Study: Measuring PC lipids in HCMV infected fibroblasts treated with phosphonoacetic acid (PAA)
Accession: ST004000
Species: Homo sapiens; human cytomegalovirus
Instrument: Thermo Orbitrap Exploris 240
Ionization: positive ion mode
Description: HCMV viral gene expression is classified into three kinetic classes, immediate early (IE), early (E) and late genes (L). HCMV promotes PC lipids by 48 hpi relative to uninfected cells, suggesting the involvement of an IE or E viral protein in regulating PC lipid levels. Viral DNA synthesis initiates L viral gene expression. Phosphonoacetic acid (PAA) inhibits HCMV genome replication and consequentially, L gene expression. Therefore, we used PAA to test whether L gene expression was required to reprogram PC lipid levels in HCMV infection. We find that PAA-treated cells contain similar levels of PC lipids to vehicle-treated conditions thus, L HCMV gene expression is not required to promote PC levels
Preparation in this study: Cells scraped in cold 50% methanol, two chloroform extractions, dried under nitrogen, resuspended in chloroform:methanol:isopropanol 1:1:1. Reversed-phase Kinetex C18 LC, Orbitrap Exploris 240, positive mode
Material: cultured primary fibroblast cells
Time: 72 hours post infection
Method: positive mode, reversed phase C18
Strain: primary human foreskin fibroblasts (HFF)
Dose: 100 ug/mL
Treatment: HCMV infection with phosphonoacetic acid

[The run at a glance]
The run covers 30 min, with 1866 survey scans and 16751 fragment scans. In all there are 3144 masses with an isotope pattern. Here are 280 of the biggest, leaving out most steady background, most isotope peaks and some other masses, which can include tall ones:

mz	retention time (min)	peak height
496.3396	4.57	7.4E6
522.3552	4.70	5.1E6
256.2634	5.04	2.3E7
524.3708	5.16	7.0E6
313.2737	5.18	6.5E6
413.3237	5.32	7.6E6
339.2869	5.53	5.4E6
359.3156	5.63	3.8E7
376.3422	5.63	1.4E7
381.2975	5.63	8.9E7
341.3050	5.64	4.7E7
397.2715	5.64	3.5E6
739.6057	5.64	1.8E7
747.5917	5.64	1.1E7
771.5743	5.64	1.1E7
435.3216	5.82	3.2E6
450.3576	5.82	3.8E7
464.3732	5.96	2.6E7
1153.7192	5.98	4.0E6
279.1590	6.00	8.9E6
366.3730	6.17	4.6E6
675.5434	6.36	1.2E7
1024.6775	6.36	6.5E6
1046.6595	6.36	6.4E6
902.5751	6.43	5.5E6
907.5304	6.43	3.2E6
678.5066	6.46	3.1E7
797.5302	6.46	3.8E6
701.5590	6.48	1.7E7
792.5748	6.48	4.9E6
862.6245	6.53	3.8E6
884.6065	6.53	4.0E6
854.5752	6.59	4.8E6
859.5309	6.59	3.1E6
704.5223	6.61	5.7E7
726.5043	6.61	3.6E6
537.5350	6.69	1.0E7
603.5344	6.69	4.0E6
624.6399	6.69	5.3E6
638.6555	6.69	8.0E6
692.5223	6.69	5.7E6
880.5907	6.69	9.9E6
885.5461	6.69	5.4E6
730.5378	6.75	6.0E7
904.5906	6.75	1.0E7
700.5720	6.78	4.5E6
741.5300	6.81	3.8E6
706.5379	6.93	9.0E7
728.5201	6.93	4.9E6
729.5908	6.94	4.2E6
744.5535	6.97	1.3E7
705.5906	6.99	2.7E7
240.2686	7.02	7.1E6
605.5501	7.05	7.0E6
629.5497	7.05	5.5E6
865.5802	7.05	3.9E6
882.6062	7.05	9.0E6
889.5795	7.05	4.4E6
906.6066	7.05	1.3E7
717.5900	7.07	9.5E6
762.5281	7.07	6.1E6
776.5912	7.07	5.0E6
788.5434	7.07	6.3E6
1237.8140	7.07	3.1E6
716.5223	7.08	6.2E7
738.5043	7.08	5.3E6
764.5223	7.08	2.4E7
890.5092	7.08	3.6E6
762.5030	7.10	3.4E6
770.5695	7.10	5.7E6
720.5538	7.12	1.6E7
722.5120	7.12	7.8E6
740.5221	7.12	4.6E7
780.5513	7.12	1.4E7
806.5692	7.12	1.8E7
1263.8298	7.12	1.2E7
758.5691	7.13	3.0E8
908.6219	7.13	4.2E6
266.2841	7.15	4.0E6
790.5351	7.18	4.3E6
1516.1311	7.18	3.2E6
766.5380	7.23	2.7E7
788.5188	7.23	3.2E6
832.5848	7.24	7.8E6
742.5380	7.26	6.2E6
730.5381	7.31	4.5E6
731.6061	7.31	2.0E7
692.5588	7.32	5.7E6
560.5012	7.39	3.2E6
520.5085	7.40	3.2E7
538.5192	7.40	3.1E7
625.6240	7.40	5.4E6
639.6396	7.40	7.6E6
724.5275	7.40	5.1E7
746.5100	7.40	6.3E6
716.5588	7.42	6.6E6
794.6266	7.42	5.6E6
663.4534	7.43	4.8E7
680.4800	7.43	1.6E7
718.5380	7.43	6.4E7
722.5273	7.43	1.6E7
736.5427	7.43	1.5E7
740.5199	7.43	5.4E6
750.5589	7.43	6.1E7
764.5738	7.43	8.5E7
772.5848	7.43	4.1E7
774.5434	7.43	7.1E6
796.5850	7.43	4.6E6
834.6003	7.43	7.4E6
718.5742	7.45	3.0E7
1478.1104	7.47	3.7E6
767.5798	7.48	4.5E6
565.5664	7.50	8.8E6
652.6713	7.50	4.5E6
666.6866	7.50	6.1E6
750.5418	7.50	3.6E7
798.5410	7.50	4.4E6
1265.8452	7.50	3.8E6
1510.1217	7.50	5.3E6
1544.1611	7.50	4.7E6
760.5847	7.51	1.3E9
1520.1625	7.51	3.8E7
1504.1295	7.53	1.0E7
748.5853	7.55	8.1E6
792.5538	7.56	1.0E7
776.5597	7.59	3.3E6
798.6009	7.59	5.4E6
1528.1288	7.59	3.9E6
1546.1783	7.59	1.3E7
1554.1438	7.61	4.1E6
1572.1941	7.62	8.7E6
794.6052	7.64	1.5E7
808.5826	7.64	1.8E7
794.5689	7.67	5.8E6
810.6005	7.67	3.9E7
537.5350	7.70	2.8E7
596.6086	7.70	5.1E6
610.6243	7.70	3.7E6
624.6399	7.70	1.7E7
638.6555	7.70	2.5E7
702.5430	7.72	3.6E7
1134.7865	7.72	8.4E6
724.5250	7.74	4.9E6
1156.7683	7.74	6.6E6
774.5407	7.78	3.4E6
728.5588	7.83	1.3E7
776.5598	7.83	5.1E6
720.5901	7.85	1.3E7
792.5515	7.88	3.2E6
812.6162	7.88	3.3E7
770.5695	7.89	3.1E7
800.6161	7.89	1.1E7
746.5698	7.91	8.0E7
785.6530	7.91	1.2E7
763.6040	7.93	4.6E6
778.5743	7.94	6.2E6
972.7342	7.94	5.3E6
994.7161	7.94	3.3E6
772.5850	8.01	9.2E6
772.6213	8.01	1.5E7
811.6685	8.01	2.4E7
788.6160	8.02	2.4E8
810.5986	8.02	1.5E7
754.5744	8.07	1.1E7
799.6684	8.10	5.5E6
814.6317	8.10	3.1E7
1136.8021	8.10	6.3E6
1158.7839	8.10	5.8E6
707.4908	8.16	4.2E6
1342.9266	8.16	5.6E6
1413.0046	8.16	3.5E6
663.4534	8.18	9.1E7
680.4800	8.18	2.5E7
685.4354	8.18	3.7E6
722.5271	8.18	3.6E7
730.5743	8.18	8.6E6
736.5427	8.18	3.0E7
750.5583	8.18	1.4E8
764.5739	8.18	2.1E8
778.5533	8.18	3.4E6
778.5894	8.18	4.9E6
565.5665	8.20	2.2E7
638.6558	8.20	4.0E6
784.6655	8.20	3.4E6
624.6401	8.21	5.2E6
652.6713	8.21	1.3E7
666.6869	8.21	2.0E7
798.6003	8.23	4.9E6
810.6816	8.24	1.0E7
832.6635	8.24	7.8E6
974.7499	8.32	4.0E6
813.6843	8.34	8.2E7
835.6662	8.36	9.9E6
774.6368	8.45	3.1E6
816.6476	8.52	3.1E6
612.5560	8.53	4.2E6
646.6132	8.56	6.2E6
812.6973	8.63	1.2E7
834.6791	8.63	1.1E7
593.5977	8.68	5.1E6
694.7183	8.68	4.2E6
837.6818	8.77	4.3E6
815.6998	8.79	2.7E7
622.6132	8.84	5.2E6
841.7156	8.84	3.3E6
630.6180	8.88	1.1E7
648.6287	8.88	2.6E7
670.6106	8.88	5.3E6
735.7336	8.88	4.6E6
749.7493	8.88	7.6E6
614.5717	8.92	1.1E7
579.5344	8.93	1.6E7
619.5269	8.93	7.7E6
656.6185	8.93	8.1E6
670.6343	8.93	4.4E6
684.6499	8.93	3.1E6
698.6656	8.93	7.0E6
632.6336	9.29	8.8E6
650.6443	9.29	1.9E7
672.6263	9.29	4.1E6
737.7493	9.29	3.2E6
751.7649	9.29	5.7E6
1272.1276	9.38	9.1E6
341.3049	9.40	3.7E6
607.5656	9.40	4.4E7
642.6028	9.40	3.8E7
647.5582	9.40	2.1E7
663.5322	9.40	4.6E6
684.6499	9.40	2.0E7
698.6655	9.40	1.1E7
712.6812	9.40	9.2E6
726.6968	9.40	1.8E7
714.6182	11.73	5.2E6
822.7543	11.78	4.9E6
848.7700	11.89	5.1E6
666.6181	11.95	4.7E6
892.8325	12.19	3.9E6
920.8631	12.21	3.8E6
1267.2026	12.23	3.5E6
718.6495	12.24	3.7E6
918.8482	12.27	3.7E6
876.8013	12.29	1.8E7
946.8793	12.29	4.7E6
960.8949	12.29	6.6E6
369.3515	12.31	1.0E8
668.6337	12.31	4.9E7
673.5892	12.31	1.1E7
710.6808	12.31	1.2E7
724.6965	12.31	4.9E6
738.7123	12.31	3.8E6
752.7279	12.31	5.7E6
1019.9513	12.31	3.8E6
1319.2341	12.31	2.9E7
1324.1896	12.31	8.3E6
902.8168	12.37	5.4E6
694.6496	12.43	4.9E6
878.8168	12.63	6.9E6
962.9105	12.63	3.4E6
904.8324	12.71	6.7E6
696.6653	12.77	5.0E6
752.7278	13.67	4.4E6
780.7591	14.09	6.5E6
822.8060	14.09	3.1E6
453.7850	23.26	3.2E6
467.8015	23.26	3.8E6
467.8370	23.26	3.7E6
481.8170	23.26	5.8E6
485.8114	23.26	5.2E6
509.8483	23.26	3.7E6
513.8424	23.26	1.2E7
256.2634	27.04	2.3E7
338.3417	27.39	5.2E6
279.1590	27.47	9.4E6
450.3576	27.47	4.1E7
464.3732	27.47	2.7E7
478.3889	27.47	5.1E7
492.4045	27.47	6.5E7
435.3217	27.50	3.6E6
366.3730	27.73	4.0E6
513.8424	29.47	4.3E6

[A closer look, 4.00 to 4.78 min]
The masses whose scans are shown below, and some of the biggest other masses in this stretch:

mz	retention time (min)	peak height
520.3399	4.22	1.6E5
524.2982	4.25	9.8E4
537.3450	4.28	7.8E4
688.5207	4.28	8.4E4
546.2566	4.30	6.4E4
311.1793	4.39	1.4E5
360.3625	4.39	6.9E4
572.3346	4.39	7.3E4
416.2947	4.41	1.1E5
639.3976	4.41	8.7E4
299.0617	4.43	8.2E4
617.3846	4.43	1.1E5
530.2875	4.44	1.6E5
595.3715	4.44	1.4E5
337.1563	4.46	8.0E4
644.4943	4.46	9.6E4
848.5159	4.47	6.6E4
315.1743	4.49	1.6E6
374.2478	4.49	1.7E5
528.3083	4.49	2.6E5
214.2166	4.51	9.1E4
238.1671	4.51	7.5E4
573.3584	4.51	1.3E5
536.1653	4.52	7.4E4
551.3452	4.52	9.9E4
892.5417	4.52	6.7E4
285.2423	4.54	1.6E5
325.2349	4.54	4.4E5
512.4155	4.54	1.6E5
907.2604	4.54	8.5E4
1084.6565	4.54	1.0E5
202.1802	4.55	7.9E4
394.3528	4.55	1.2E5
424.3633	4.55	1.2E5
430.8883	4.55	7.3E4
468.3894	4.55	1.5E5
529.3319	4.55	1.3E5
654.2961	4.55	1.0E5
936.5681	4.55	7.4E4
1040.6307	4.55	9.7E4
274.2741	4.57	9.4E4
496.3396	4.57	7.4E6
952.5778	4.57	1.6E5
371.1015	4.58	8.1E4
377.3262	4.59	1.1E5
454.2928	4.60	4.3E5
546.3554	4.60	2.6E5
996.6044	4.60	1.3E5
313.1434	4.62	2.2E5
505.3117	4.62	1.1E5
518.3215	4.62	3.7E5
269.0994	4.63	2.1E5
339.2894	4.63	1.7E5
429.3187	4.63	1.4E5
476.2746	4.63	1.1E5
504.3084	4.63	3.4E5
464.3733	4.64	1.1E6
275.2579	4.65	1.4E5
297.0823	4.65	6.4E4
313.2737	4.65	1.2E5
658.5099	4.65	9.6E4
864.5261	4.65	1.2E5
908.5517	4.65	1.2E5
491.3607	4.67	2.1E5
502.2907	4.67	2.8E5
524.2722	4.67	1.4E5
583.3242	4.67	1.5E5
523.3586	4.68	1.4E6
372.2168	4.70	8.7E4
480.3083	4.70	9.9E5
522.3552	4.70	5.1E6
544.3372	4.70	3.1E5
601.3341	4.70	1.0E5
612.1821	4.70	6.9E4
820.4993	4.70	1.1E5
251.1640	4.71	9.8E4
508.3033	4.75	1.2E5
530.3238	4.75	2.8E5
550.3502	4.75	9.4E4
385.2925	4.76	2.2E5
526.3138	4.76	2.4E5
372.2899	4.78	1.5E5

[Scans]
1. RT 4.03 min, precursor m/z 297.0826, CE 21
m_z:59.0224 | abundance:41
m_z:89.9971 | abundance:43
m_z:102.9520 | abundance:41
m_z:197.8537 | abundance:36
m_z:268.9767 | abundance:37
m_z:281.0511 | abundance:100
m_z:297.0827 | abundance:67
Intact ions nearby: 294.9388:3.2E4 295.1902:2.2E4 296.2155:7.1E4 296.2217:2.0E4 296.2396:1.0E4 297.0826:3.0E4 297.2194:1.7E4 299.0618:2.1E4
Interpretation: Likely siloxane background ion. A better scan would help confirm this. (p = 0.93)

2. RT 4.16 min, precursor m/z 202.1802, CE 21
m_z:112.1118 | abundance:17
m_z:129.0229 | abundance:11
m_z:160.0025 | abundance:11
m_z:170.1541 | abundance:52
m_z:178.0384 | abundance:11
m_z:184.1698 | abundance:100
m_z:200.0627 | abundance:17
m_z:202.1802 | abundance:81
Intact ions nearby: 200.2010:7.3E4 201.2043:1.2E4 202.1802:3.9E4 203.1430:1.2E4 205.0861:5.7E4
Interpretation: Ion C11H24NO2+, likely [M+H]+ of C11H23NO2; structure open. (p = 0.96).
Fragment ions: 112.1118: C7H14N+ (loss of C4H10O2) | 170.1541: C10H20NO+ (loss of CH4O) | 184.1698: C11H22NO+ (loss of H2O) | 202.1802: C11H24NO2+ precursor
Candidates for C11H23NO2 [M+H]+, with the chance of each: 0.11 11-aminoundecanoicacid, NCCCCCCCCCCC(=O)O | 0.89 not listed

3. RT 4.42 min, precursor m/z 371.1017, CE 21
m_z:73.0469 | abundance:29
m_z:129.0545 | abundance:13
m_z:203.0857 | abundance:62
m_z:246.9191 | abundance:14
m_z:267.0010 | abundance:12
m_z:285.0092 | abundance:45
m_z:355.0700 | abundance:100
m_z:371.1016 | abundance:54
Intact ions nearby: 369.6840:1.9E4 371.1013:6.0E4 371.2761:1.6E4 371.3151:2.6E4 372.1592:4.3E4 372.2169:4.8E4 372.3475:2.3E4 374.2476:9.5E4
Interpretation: Likely siloxane background ion. (p = 0.95)

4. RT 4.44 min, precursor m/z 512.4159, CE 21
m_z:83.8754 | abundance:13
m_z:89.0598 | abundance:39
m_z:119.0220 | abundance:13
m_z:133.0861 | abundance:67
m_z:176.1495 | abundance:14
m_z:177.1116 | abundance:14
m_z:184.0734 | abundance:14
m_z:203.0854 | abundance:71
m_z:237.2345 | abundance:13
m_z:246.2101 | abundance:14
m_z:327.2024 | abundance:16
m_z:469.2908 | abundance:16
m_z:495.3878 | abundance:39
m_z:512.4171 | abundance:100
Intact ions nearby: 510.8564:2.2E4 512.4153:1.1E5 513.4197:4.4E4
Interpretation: Ion C26H58NO8+, likely [M+NH4]+ of C26H54O8; structure open.

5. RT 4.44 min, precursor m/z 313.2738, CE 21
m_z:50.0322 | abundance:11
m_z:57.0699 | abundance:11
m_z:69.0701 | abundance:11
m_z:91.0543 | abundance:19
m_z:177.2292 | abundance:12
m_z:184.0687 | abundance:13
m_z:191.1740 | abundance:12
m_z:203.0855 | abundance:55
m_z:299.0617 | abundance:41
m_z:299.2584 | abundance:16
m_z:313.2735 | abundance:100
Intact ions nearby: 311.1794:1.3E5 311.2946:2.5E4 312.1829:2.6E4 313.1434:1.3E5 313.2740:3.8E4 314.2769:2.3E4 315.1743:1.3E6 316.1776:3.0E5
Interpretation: Likely siloxane background ion. A better scan would help confirm this. (p = 0.93) The spectrum may be mixed.

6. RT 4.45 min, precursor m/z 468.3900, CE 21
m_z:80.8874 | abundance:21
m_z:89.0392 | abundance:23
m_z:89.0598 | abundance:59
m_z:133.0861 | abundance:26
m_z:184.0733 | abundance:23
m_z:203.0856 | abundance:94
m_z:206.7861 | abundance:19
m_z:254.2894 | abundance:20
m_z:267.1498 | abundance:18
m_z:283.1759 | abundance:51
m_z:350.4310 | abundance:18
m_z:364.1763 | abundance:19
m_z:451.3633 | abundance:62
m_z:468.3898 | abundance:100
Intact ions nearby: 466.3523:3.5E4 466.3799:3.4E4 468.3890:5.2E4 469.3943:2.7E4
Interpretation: Ion C24H54NO7+, likely [M+NH4]+ of C24H50O7; structure open.

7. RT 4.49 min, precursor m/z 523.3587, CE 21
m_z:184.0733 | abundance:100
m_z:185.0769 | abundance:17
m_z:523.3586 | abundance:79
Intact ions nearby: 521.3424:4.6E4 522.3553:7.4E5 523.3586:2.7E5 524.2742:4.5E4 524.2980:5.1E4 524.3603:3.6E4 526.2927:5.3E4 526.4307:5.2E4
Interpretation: Composition C26H53NO7P+; not identified further. What was isolated is the M+1 isotope of that ion. (p = 0.97)

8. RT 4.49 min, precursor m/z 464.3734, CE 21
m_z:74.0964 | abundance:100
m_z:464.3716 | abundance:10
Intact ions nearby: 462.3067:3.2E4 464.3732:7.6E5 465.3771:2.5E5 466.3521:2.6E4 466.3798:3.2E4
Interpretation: Ion formula probably C28H50NO4+. (p = 0.62).
Fragment ions: 74.0964: C4H12N+ | 464.3716: C28H50NO4+ precursor

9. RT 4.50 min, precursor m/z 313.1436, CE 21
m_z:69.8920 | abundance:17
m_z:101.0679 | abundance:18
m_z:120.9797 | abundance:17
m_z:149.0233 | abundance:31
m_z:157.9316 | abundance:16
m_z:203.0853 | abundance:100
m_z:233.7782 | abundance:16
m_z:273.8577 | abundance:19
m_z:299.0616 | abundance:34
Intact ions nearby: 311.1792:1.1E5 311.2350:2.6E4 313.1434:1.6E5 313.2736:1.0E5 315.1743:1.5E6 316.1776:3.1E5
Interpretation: Ion formula probably C19H21O4+.

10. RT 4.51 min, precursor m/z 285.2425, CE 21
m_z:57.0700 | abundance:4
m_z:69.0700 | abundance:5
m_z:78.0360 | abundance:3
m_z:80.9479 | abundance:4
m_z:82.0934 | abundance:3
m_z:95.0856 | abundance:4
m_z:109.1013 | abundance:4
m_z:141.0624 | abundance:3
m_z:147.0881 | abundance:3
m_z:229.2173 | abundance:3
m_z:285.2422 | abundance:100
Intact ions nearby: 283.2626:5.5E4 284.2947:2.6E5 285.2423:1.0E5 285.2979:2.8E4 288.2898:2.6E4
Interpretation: Ion formula probably C17H33O3+.

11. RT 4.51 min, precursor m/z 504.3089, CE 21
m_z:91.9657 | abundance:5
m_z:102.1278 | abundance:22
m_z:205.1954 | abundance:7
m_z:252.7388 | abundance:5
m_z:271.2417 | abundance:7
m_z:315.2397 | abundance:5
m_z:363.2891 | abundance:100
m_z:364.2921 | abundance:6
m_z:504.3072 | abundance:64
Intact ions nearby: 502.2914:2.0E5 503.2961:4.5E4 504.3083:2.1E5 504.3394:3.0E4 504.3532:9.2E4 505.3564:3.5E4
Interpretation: Lipid: LPE 20:3 (C25H46NO7P, [M+H]+). The chain is known only by its carbons and double bonds.
Fragment ions: 102.1278: C6H16N+ | 205.1954: C15H25+ | 271.2417: C20H31+ | 363.2891: C23H39O3+ (loss of C2H8NO4P) | 504.3072: C25H47NO7P+ precursor

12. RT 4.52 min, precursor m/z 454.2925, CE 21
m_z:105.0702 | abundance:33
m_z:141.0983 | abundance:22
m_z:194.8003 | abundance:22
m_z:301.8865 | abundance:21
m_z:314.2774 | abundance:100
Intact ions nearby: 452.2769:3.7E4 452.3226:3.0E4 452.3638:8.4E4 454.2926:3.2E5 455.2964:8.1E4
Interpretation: Composition C21H45NO7P+; not identified further. A better scan would help confirm this.

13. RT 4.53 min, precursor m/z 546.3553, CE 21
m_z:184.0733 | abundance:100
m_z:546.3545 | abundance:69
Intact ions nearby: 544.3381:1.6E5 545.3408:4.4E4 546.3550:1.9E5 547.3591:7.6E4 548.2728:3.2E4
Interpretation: [M+H]+ of LPC 20:3, C28H52NO7P (rule-based lipid annotation).
Fragment ions: 184.0733: C5H15NO4P+ | 546.3545: C28H53NO7P+ precursor

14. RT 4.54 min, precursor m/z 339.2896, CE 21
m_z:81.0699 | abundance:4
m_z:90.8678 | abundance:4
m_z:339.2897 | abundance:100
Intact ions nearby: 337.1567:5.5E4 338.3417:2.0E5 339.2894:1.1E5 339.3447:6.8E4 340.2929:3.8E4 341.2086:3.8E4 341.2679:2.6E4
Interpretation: Composition C21H39O3+; not identified further. A better scan would help confirm this.

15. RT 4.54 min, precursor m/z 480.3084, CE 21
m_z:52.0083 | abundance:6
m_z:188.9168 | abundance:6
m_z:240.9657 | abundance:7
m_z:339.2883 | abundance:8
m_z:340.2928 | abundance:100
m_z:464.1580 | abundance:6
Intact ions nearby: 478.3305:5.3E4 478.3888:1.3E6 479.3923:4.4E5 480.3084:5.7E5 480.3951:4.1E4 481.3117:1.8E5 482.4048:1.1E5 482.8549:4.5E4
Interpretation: Ion formula probably C23H47NO7P+. A better scan would help confirm this.

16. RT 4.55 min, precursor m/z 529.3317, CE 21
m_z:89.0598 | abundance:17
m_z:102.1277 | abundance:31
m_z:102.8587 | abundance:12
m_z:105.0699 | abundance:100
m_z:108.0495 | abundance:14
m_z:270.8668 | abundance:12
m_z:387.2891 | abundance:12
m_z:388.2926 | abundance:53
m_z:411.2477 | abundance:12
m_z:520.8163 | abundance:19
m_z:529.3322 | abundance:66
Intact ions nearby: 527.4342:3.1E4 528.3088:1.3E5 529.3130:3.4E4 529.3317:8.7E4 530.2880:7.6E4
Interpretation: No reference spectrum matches. No confident formula.

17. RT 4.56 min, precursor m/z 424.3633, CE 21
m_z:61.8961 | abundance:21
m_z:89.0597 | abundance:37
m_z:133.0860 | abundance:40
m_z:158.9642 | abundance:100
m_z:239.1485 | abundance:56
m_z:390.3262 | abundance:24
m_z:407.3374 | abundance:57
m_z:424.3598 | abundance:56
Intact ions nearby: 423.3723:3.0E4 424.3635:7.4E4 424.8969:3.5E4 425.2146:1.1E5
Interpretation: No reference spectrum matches. No confident formula. Neutral losses: NH3 to 407.3374.

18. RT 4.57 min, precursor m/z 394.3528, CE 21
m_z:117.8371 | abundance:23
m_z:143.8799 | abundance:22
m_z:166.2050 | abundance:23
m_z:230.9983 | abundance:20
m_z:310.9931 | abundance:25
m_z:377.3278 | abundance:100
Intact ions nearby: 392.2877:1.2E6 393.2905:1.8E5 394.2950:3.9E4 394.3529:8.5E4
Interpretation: Composition C21H48NO5+; not identified further. A better scan would help confirm this.

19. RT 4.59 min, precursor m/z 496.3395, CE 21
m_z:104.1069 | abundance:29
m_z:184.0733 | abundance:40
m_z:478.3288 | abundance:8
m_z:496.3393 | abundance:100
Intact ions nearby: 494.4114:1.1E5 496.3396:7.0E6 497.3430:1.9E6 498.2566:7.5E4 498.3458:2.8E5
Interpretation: [M+H]+ of LPC 16:0, C24H50NO7P (rule-based lipid annotation).
Fragment ions: 104.1069: C5H14NO+ | 184.0733: C5H15NO4P+ | 478.3288: C24H49NO6P+ (loss of H2O) | 496.3393: C24H51NO7P+ precursor

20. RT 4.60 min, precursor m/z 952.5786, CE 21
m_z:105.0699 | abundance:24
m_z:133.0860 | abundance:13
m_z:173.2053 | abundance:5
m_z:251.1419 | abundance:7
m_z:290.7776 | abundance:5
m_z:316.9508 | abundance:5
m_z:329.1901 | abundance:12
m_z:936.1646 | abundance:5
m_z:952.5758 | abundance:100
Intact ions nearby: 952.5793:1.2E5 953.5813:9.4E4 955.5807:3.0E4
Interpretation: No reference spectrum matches. No confident formula.

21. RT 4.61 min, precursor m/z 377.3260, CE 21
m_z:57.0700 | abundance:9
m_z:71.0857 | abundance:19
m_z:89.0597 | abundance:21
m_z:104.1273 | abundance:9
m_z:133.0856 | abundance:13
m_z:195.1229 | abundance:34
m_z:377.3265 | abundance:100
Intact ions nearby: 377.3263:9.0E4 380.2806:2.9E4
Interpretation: Composition C21H45O5+; not identified further. (p = 1.00). Class: Organooxygen compounds.
Fragment ions: 57.0700: C4H9+ | 71.0857: C5H11+ | 195.1229: C8H19O5+ (loss of C13H26) | 377.3265: C21H45O5+ precursor

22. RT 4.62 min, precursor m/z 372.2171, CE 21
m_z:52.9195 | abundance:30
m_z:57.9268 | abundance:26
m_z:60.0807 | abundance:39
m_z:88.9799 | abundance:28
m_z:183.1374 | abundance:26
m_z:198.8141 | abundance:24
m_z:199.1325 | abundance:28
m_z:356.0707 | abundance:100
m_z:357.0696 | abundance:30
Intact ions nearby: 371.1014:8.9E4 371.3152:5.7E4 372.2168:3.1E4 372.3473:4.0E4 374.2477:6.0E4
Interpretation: Ion formula probably C22H30NO4+. A better scan would help confirm this. Some main peaks are unassigned, so the spectrum may be mixed. The spectrum may be mixed.

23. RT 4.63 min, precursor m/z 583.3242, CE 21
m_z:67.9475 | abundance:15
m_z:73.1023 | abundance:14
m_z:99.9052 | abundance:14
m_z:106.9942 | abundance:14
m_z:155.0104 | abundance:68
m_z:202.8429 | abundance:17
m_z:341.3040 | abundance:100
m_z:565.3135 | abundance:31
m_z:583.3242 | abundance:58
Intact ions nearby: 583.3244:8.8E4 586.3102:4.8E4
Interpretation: Probably LPI 18:0, C27H53O12P, as [M+H-H2O]+. (p = 0.77).
Fragment ions: 155.0104: C3H8O5P+ | 341.3040: C21H41O3+ | 565.3135: C27H50O10P+ (loss of H2O) | 583.3242: C27H52O11P+ precursor

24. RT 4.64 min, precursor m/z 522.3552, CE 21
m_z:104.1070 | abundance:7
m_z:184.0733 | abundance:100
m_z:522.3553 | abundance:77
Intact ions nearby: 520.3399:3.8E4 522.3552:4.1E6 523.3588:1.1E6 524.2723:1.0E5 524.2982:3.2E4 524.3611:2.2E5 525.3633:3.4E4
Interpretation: Level 3: LPC 18:1 | C26H52NO7P | [M+H]+. The chain is known only by its carbons and double bonds.
Fragment ions: 104.1070: C5H14NO+ | 184.0733: C5H15NO4P+ | 522.3553: C26H53NO7P+ precursor

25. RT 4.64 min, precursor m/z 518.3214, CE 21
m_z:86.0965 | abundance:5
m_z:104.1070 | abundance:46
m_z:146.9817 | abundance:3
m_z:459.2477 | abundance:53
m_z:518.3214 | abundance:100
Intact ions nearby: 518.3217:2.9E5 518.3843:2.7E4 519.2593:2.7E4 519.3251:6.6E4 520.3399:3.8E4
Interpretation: Appears at about the same time as scan 19, and together they fit one molecule, C24H50NO7P, as [M+H]+ there and [M+Na]+ here. That would make the ion C24H50NNaO7P+.
Fragment ions: 86.0965: C5H12N+ | 104.1070: C5H14NO+ | 146.9817: C2H5NaO4P+ | 459.2477: C21H41NaO7P+ (loss of C3H9N) | 518.3214: C24H50NNaO7P+ precursor

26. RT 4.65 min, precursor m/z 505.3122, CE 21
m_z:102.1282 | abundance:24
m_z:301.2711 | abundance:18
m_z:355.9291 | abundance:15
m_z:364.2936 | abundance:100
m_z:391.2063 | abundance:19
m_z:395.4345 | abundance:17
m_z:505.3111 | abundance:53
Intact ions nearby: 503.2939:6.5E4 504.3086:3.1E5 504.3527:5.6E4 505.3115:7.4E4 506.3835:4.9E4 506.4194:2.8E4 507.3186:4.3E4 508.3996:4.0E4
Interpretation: Composition C25H47NO7P+; not identified further. What was isolated is the M+1 isotope of that ion.

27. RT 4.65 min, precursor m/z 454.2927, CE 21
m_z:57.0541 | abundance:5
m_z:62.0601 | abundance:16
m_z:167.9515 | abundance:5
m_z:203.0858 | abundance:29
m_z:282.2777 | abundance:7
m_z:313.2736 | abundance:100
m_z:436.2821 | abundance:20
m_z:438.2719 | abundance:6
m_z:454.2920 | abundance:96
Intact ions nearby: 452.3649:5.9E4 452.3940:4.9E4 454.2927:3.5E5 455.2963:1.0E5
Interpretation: Lipid: LPE 16:0 (C21H44NO7P, [M+H]+).
Fragment ions: 62.0601: C2H8NO+ | 313.2736: C19H37O3+ (loss of C2H8NO4P) | 436.2821: C21H43NO6P+ (loss of H2O) | 454.2920: C21H45NO7P+ precursor

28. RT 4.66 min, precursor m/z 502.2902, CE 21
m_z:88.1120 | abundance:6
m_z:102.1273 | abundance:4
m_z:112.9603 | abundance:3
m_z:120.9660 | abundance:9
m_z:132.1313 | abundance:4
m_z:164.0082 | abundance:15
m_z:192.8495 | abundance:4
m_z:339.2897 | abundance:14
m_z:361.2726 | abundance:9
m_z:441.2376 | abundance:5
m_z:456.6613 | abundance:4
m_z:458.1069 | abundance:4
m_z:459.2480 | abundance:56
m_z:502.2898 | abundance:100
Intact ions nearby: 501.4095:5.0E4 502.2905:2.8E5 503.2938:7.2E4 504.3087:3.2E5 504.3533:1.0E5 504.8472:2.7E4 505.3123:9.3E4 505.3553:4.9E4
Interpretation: Comes out with scan 15, and together they fit one molecule, C23H46NO7P, as [M+H]+ there and [M+Na]+ here. Level 3: C23H46NO7P | [M+Na]+ | LPE 18:1 or isomer.
Fragment ions: 164.0082: C2H8NNaO4P+ | 339.2897: C21H39O3+ (loss of C2H7NNaO4P) | 441.2376: C21H39NaO6P+ (loss of C2H7NO) | 459.2480: C21H41NaO7P+ (loss of C2H5N) | 502.2898: C23H46NNaO7P+ precursor

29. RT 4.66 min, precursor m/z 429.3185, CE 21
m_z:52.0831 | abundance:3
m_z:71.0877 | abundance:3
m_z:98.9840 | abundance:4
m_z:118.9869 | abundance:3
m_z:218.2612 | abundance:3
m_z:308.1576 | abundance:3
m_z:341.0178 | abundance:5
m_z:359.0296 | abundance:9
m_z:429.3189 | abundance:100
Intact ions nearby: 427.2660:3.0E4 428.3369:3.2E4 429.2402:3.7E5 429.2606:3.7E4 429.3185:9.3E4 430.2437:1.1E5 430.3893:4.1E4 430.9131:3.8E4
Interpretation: Likely siloxane background ion. A better scan would help confirm this. (p = 0.93) The spectrum may be mixed.

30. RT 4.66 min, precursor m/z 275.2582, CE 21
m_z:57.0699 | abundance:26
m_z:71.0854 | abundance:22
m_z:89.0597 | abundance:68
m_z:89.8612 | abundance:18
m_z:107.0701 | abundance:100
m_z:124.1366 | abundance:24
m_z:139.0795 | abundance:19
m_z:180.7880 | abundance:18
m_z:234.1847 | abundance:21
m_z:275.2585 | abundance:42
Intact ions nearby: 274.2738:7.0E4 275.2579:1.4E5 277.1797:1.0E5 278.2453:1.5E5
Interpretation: Ion C16H35O3+, likely [M+H]+ of C16H34O3; structure open. (p = 0.95).
Fragment ions: 57.0699: C4H9+ | 71.0854: C5H11+ | 107.0701: C4H11O3+ (loss of C12H24) | 275.2585: C16H35O3+ precursor
Candidates for C16H34O3 [M+H]+, with the chance of each: 0.48 2-(2-dodecoxyethoxy)ethanol, CCCCCCCCCCCCOCCOCCO | 0.52 not listed

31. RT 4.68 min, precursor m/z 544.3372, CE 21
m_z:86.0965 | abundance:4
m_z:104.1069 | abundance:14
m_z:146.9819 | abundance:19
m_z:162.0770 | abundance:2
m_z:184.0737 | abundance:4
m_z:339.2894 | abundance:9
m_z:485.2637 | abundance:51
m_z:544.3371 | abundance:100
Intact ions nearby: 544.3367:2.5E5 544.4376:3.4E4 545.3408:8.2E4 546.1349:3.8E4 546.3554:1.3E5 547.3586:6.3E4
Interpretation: Comes out with scan 24, and together they fit one molecule, C26H52NO7P, as [M+H]+ there and [M+Na]+ here. That would make the ion C26H52NNaO7P+.
Fragment ions: 86.0965: C5H12N+ | 104.1069: C5H14NO+ | 146.9819: C2H5NaO4P+ | 162.0770: C6H12NO4+ | 339.2894: C21H39O3+ | 485.2637: C23H43NaO7P+ (loss of C3H9N) | 544.3371: C26H52NNaO7P+ precursor

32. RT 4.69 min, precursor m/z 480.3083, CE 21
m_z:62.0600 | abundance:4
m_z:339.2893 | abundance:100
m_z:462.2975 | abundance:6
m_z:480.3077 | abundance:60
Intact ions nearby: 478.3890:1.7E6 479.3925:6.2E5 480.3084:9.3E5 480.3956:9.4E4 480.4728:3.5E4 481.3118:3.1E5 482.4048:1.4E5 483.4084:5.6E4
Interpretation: Elutes with scan 28, and together they fit one molecule, C23H46NO7P, as [M+Na]+ there and [M+H]+ here. Lipid: LPE 18:1 (C23H46NO7P, [M+H]+).
Fragment ions: 62.0600: C2H8NO+ | 339.2893: C21H39O3+ (loss of C2H8NO4P) | 462.2975: C23H45NO6P+ (loss of H2O) | 480.3077: C23H47NO7P+ precursor

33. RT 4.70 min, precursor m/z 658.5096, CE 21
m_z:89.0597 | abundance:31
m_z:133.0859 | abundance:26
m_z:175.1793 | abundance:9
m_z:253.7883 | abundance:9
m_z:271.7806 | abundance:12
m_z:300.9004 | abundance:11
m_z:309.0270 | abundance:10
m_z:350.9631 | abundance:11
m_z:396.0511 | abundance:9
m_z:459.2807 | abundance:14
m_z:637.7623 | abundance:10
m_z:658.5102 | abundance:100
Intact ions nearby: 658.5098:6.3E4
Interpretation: Ion formula probably C33H72NO11+.

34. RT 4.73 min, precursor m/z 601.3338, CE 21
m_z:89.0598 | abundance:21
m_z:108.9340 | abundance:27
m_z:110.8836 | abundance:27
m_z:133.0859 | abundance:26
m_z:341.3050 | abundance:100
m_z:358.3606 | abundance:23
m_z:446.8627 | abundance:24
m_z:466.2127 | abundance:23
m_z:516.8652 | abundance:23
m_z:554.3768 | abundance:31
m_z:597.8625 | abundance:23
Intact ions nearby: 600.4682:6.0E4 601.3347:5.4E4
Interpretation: Ion formula probably C27H54O12P+. A better scan would help confirm this.

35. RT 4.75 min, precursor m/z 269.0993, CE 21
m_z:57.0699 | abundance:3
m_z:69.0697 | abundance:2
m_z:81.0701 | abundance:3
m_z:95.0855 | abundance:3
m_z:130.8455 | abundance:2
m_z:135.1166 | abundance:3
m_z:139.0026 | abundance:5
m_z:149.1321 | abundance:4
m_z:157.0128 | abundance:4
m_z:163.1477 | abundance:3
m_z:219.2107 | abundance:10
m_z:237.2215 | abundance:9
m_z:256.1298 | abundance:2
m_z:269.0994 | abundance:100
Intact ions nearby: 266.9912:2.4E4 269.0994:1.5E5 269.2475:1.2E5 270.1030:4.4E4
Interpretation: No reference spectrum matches. No confident formula.

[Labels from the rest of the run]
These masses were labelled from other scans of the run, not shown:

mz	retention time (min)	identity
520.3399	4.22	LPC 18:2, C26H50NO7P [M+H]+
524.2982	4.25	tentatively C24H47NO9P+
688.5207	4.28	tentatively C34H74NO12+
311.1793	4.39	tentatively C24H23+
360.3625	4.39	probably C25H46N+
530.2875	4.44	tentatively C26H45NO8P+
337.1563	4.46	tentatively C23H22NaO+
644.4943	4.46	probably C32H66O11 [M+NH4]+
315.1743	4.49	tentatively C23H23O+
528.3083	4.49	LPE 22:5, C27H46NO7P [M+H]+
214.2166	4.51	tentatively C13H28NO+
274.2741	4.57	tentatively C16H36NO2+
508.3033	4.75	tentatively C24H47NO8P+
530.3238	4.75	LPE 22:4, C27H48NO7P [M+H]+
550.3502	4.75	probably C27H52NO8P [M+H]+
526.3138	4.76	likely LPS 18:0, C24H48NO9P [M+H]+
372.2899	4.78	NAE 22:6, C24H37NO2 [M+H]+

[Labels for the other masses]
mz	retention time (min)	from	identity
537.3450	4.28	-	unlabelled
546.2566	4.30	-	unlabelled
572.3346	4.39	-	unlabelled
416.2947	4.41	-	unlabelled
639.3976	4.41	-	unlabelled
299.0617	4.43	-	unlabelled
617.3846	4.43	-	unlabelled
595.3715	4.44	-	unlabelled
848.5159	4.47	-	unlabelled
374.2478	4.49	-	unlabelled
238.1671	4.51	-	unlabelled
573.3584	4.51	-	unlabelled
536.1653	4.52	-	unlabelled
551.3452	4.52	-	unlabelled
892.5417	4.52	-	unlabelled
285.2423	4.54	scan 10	tentatively C17H33O3+
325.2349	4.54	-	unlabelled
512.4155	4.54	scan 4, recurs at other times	probably C26H54O8 [M+NH4]+ (perhaps background, or a peak's tail)
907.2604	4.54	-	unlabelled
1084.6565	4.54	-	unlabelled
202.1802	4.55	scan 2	probably C11H23NO2 [M+H]+
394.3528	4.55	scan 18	probably C21H48NO5+
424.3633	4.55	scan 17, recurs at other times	unlabelled (perhaps background, or a peak's tail)
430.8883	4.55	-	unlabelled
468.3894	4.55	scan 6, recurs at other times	probably C24H50O7 [M+NH4]+ (perhaps background, or a peak's tail)
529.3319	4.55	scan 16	unlabelled
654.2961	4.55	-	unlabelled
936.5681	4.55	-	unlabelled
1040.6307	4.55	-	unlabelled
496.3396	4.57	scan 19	LPC 16:0, C24H50NO7P [M+H]+
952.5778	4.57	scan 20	unlabelled
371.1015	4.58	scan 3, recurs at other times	probably a siloxane background ion (perhaps background, or a peak's tail)
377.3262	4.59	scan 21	C21H45O5+
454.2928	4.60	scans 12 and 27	LPE 16:0, C21H44NO7P [M+H]+
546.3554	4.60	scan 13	LPC 20:3, C28H52NO7P [M+H]+
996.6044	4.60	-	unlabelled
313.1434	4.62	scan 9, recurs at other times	tentatively C19H21O4+ (perhaps background, or a peak's tail)
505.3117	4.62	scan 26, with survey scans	probably an isotope peak of 504.3084
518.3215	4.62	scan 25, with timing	probably [M+Na]+ of the molecule that gives 496.3396 (LPC 16:0)
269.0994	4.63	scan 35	unlabelled
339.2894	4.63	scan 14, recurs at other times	probably C21H39O3+ (perhaps background, or a peak's tail)
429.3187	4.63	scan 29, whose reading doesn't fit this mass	unlabelled
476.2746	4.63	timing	probably [M+Na]+ of the molecule that gives 454.2928 (LPE 16:0)
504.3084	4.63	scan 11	LPE 20:3, C25H46NO7P [M+H]+
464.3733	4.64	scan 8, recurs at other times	tentatively C28H50NO4+ (perhaps background, or a peak's tail)
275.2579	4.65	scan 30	probably C16H34O3 [M+H]+
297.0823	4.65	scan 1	probably a siloxane background ion
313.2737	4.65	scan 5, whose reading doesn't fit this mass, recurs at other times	unlabelled (perhaps background, or a peak's tail)
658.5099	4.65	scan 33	tentatively C33H72NO11+
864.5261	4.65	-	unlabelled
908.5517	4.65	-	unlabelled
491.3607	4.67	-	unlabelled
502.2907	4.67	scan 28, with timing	probably [M+Na]+ of the molecule that gives 480.3083 (LPE 18:1)
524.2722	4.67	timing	probably [M+2Na-H]+ of the molecule that gives 480.3083 (LPE 18:1)
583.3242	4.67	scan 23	likely LPI 18:0, C27H53O12P [M+H-H2O]+
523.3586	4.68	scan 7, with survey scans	probably an isotope peak of 522.3552
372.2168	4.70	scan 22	tentatively C22H30NO4+ (the spectrum may be mixed)
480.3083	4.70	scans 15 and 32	LPE 18:1, C23H46NO7P [M+H]+
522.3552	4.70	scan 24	LPC 18:1, C26H52NO7P [M+H]+
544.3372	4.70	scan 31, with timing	probably [M+Na]+ of the molecule that gives 522.3552 (LPC 18:1)
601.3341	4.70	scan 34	tentatively C27H54O12P+
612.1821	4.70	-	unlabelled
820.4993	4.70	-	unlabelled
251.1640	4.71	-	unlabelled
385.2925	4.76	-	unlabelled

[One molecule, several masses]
- At 4.57 min, 2 masses probably come from one molecule, LPC 16:0 (C24H50NO7P): 496.3396 [M+H]+ and 518.3215 [M+Na]+.
- At 4.60 min, 2 masses probably come from one molecule, LPE 16:0 (C21H44NO7P): 454.2928 [M+H]+ and 476.2746 [M+Na]+.
- At 4.70 min, 2 masses probably come from one molecule, LPC 18:1 (C26H52NO7P): 522.3552 [M+H]+ and 544.3372 [M+Na]+.
- At 4.70 min, 3 masses probably come from one molecule, LPE 18:1 (C23H46NO7P): 480.3083 [M+H]+, 502.2907 [M+Na]+ and 524.2722 [M+2Na-H]+.